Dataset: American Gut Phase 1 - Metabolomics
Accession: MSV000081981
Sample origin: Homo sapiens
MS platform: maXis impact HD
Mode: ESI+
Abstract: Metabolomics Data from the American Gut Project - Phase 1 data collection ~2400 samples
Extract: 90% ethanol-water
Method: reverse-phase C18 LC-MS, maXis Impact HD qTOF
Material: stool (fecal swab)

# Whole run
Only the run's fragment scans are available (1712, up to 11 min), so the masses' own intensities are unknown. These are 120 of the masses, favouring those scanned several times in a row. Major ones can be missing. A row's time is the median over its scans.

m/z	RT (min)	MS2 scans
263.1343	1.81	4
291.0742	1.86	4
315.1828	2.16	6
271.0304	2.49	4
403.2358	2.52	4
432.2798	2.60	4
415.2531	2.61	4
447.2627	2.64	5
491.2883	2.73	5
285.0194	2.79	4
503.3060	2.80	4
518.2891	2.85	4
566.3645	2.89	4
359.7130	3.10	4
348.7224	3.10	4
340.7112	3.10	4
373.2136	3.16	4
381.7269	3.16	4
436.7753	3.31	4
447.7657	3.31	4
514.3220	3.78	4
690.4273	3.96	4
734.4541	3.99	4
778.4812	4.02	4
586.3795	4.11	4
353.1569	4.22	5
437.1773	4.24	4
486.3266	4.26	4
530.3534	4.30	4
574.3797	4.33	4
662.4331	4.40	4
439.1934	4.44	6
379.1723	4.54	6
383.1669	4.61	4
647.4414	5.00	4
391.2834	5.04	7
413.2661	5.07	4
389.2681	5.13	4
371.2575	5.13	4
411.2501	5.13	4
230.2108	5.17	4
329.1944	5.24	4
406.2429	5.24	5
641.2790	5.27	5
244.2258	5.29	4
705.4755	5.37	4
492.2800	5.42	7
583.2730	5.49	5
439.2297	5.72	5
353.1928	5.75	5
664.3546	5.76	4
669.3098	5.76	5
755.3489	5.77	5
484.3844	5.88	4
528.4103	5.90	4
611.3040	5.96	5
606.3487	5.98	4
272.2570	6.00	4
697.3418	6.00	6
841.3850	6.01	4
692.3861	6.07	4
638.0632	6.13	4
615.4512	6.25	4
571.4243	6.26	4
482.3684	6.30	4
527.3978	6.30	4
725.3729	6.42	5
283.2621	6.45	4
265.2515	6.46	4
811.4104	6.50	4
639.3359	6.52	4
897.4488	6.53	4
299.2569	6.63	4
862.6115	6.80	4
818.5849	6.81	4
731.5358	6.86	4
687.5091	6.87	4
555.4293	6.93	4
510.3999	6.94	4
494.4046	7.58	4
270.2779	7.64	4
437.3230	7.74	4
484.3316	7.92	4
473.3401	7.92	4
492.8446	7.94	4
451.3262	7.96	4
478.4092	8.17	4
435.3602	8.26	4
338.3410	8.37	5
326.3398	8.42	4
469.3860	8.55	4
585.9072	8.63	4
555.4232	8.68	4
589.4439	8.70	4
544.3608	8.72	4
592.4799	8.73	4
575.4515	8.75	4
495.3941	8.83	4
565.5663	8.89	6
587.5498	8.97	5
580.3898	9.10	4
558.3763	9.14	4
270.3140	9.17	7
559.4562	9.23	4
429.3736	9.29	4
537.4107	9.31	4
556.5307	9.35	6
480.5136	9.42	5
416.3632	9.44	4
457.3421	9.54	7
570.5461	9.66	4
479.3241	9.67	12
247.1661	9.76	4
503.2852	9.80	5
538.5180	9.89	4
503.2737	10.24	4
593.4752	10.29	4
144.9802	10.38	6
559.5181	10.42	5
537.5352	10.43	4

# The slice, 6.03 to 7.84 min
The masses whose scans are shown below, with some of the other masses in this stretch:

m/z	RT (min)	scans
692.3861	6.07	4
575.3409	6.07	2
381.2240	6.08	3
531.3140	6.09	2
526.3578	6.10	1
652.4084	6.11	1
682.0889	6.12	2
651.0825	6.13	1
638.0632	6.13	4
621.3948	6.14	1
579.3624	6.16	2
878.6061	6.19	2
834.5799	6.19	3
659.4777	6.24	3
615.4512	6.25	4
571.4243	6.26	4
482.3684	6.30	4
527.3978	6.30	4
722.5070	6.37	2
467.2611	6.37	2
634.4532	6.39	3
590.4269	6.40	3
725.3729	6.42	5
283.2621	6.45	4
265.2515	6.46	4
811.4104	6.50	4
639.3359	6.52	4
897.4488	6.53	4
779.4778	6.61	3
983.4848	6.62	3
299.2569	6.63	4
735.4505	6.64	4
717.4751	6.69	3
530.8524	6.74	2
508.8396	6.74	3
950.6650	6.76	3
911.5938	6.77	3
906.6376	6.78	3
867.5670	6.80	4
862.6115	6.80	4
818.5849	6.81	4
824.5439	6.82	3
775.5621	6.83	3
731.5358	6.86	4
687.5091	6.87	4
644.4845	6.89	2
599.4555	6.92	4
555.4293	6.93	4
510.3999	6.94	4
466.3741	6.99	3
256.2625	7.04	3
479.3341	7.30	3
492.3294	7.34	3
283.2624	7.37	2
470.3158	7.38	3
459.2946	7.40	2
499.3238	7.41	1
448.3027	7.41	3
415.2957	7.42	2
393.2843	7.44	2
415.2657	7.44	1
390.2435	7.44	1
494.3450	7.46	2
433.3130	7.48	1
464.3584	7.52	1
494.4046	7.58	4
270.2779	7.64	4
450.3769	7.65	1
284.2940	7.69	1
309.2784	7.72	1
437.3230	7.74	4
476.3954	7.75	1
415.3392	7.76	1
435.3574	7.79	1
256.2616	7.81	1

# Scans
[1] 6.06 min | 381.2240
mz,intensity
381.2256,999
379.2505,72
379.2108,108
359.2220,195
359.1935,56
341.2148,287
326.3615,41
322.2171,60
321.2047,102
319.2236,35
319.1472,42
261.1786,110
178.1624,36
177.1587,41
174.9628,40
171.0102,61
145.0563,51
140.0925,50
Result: Best ion formula, uncertain: C19H34NaO6+. This scan alone may not settle the call.

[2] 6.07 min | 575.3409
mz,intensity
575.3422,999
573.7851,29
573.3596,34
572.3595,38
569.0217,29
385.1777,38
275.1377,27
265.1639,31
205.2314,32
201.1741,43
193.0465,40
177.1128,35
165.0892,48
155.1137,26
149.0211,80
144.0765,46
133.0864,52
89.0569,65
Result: No formula scored well. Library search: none.

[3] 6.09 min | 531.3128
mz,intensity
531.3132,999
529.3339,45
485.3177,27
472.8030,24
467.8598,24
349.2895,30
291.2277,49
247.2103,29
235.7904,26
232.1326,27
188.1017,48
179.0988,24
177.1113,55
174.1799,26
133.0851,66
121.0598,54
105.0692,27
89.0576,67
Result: Best ion formula, uncertain: C27H47O10+. This scan alone may not settle the call.

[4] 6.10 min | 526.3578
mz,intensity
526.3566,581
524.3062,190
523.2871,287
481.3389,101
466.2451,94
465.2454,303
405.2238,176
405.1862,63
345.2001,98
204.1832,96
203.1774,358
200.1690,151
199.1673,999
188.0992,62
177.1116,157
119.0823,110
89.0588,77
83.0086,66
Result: Small ions: 89.0588 C4H9O2+. No formula scored well. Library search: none.

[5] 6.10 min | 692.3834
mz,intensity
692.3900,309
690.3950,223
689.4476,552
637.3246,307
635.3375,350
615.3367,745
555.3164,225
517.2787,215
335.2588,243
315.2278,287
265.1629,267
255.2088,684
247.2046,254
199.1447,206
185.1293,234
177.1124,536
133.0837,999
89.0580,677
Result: Best ion formula, uncertain: C33H58NO14+. This scan alone may not settle the call. Much of the strong signal is not assigned to this ion.

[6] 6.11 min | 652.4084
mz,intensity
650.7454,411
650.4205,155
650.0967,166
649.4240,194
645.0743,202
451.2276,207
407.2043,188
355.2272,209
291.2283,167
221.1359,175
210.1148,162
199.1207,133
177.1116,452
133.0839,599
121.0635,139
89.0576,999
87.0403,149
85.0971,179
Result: Best ion formula, uncertain: C28H62NO15+. This scan alone may not settle the call.

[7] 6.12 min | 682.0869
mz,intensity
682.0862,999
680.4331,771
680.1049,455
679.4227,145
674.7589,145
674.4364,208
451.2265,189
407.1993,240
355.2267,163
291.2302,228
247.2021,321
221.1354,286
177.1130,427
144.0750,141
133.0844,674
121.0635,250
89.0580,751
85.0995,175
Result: No formula scored well. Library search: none.

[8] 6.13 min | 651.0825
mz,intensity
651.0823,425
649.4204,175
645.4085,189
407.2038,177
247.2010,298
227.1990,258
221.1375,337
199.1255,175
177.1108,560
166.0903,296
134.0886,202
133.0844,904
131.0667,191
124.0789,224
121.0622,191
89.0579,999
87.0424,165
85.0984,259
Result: No formula scored well. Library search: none.

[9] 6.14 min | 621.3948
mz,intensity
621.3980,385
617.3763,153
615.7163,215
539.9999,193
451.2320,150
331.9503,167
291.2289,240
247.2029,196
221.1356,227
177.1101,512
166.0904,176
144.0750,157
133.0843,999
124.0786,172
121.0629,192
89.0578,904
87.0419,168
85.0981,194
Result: No formula scored well. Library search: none.

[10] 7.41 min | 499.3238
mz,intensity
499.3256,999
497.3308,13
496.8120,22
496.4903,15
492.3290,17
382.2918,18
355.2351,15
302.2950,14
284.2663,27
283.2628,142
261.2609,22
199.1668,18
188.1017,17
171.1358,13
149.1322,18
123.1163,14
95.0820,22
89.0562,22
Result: Small ions: 149.1322 C11H17+, 123.1163 C9H15+. No formula scored well. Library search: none.

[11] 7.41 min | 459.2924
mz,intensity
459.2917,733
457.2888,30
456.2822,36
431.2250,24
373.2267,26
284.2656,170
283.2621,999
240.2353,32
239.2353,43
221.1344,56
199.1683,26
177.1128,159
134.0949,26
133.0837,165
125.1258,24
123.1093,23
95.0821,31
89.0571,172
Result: Best ion formula, uncertain: C24H43O8+. This scan alone may not settle the call.
Peaks: 239.2353 C16H31O+ | 283.2621 C18H35O2+ | 459.2917 C24H43O8+ (precursor)

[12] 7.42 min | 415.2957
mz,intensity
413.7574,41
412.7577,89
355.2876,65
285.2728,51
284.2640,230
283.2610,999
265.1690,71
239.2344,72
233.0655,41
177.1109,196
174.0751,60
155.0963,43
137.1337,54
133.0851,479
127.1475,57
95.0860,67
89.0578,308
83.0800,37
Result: Small ions: 127.1475 C9H19+, 95.0860 C7H11+. No formula scored well. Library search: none.

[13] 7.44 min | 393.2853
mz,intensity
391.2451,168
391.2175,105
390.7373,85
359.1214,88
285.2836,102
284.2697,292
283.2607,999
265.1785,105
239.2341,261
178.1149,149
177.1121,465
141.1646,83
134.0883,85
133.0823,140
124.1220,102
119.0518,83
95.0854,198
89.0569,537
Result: Small ions: 95.0854 C7H11+. No formula scored well. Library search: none.

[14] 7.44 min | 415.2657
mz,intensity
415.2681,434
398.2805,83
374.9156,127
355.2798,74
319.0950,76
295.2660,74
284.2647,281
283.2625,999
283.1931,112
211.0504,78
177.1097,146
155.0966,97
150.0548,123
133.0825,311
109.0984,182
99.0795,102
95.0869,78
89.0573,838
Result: Best ion formula, uncertain: C20H40NaO7+. Another ion of the same compound would help confirm this.

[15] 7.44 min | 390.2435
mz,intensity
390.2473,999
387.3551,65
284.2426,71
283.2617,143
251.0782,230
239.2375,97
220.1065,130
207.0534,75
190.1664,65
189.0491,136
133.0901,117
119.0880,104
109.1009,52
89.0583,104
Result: Best ion formula, uncertain: C23H36NO2S+. This scan alone may not settle the call.

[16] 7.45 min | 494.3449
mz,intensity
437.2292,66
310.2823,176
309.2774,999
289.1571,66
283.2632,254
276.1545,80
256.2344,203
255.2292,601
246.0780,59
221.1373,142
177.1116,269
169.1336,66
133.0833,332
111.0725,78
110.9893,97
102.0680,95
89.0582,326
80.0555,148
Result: Best ion formula, uncertain: C28H48NO6+. This scan alone may not settle the call.

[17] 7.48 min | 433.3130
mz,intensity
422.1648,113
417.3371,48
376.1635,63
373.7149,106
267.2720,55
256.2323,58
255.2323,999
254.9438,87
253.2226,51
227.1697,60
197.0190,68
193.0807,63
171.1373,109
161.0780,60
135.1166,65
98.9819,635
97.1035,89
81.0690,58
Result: Small ions: 135.1166 C10H15+, 81.0690 C6H9+. No formula scored well. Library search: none.

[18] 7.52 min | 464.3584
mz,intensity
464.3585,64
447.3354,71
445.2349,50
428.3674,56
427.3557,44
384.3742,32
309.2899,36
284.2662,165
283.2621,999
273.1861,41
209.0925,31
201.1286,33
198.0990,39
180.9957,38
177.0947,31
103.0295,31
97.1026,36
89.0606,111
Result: Best ion formula, uncertain: C24H50NO7+.
Peaks: 283.2621 C18H35O2+ | 464.3585 C24H50NO7+ (precursor)
Chance of each structure for C24H46O7 [M+NH4]+: CCCCCCCCCCCCCCCCCC(=O)OC1(CO)OC(CO)C(O)C1O (10%) | CCCCCCC(O)CCCCCCCCCCC(=O)OC(CO)C1OCC(O)C1O (7%) | CCCCCCCCCCCCCCCC(CC(=O)O)OC1OC(C)C(O)C(O)C1O (4%) | none of these (79%)

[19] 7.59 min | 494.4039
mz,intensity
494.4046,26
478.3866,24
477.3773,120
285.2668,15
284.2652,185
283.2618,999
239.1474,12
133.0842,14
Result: Ion formula C26H56NO7+; adduct and structure open. Much of the strong signal is not assigned to this ion.

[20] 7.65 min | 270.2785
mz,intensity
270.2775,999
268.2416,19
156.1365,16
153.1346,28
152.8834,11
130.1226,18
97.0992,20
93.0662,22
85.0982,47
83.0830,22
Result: Best ion formula, uncertain: C17H36NO+.

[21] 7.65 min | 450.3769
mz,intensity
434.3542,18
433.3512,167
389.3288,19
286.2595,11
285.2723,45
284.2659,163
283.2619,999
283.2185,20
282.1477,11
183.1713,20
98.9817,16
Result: Ion formula C24H52NO6+; adduct and structure open. Much of the strong signal is not assigned to this ion.

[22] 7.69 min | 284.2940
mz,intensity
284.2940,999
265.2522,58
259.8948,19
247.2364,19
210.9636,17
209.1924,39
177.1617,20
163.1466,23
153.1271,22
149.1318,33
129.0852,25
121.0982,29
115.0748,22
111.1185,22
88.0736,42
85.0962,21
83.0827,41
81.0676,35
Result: Best ion formula, uncertain: C18H38NO+.

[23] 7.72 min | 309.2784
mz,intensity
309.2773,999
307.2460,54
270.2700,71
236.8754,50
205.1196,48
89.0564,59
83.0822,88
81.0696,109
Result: Best ion formula, uncertain: C20H37O2+.

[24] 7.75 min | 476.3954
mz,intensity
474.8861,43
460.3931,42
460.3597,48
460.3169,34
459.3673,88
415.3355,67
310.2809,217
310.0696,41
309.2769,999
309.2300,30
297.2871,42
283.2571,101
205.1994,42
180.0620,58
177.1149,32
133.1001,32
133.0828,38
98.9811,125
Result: Ion formula C26H54NO6+; adduct and structure open. Much of the strong signal is not assigned to this ion.

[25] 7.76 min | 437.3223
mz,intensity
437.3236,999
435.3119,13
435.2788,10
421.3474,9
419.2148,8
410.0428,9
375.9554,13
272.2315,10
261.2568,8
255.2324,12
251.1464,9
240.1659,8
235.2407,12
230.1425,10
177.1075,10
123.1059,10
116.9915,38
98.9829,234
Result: Best ion formula, uncertain: C24H46NaO5+. Another ion of the same compound would help confirm this.

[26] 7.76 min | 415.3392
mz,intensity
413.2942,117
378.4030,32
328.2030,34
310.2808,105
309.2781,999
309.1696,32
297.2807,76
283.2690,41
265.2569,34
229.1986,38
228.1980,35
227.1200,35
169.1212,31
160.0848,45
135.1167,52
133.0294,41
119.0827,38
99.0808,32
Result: C24H47O5+; most likely C24H46O5 as [M+H]+. No structure assigned. Class: Fatty Acyls. This scan alone may not settle the call.
Peaks: 135.1167 C10H15+ | 309.2781 C20H37O2+
Chance of each structure for C24H46O5 [M+H]+: 2-[2-(2-hydroxyethoxy)ethoxy]ethyl (Z)-octadec-9-enoate, CCCCCCCCC=CCCCCCCCC(=O)OCCOCCOCCO (48%) | none of these (52%)

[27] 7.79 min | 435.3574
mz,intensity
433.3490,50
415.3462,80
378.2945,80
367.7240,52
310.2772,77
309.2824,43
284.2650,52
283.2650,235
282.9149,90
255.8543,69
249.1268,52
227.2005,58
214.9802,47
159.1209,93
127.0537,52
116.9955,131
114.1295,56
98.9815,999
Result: Ion formula C24H52O4P+; adduct and structure open. This scan alone may not settle the call. Much of the strong signal is not assigned to this ion.

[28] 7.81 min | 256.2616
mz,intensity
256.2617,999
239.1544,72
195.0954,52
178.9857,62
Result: Best ion formula, uncertain: C16H34NO+. This scan alone may not settle the call.

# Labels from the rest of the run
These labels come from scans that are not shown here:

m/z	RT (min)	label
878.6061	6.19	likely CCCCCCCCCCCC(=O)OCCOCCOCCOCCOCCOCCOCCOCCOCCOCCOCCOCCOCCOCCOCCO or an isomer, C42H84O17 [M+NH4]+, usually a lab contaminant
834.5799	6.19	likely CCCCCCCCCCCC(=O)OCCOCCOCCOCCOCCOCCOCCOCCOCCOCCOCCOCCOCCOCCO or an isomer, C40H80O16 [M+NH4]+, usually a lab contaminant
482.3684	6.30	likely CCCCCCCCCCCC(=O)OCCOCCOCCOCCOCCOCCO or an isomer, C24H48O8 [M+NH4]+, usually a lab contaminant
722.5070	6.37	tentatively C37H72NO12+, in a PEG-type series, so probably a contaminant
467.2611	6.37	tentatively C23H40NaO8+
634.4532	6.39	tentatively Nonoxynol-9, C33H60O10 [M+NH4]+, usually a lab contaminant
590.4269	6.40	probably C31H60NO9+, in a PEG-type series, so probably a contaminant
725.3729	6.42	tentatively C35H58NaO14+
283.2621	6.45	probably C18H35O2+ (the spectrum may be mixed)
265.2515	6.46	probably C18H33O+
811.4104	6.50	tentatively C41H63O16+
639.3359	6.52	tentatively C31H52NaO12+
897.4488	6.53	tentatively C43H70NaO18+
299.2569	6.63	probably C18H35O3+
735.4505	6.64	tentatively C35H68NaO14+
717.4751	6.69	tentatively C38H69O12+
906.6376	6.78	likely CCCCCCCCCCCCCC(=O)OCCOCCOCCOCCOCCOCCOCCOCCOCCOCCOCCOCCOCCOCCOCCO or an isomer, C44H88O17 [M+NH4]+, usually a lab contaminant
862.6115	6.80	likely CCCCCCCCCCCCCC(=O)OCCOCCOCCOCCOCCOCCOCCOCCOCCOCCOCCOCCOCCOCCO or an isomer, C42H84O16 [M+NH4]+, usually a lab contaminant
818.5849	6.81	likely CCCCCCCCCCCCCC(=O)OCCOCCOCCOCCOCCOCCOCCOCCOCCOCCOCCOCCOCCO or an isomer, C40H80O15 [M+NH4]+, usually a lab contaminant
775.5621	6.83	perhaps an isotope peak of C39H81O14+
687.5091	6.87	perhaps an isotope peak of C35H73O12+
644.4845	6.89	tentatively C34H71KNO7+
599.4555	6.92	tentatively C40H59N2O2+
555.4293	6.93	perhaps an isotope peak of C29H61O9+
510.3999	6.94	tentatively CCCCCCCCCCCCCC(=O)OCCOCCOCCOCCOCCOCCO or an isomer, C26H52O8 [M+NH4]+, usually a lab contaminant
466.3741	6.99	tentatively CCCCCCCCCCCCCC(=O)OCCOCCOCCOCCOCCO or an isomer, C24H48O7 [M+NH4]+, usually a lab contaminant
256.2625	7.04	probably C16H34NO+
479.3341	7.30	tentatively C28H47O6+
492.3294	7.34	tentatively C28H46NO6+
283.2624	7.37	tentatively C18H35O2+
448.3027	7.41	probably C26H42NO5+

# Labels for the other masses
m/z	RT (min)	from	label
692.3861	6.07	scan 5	tentatively C33H58NO14+ (the spectrum may be mixed)
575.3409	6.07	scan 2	unknown
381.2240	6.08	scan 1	tentatively C19H34NaO6+
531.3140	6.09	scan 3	tentatively C27H47O10+
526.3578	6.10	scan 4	unknown
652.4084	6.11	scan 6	tentatively C28H62NO15+
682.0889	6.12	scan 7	unknown
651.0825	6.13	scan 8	unknown
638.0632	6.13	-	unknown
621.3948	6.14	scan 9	unknown
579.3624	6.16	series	likely an ethoxylated polymer, one of a series 44.026 Da apart in neutral mass
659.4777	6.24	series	likely an ethoxylated polymer, one of a series 44.026 Da apart in neutral mass
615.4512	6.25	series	likely an ethoxylated polymer, one of a series 44.026 Da apart in neutral mass
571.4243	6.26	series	likely an ethoxylated polymer, one of a series 44.026 Da apart in neutral mass
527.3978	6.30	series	likely an ethoxylated polymer, one of a series 44.026 Da apart in neutral mass
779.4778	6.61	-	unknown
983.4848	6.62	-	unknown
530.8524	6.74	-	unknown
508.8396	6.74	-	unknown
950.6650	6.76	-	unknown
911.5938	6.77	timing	probably [M+Na]+ of the molecule that gives 906.6376 (C44H88O17), usually a lab contaminant
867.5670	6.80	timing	probably [M+Na]+ of the molecule that gives 862.6115 (C42H84O16), usually a lab contaminant
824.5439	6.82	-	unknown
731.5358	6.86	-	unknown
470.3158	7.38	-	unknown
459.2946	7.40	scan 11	tentatively C24H43O8+
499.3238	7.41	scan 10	unknown
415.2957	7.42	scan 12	unknown
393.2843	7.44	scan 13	unknown
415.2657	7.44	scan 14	tentatively C20H40NaO7+
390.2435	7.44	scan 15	tentatively C23H36NO2S+
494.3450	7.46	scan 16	tentatively C28H48NO6+
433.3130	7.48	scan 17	unknown
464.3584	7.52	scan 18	tentatively C24H50NO7+
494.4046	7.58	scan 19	probably C26H56NO7+ (the spectrum may be mixed)
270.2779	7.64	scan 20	tentatively C17H36NO+
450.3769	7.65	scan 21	probably C24H52NO6+ (the spectrum may be mixed)
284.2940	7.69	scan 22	tentatively C18H38NO+
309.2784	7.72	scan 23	tentatively C20H37O2+
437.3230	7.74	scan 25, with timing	probably [M+Na]+ of the molecule that gives 415.3392 (C24H46O5)
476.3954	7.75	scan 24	probably C26H54NO6+ (the spectrum may be mixed)
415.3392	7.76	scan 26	probably C24H46O5 [M+H]+
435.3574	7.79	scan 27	probably C24H52O4P+ (the spectrum may be mixed)
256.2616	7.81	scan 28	tentatively C16H34NO+

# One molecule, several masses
- At 6.78 min, 2 masses probably come from one molecule, likely CCCCCCCCCCCCCC(=O)OCCOCCOCCOCCOCCOCCOCCOCCOCCOCCOCCOCCOCCOCCOCCO or an isomer (C44H88O17), usually a lab contaminant: 906.6376 [M+NH4]+ and 911.5938 [M+Na]+.
- At 6.80 min, 2 masses probably come from one molecule, likely CCCCCCCCCCCCCC(=O)OCCOCCOCCOCCOCCOCCOCCOCCOCCOCCOCCOCCOCCOCCO or an isomer (C42H84O16), usually a lab contaminant: 862.6115 [M+NH4]+ and 867.5670 [M+Na]+.
- At 7.76 min, 2 masses probably come from one molecule, C24H46O5: 415.3392 [M+H]+ and 437.3230 [M+Na]+.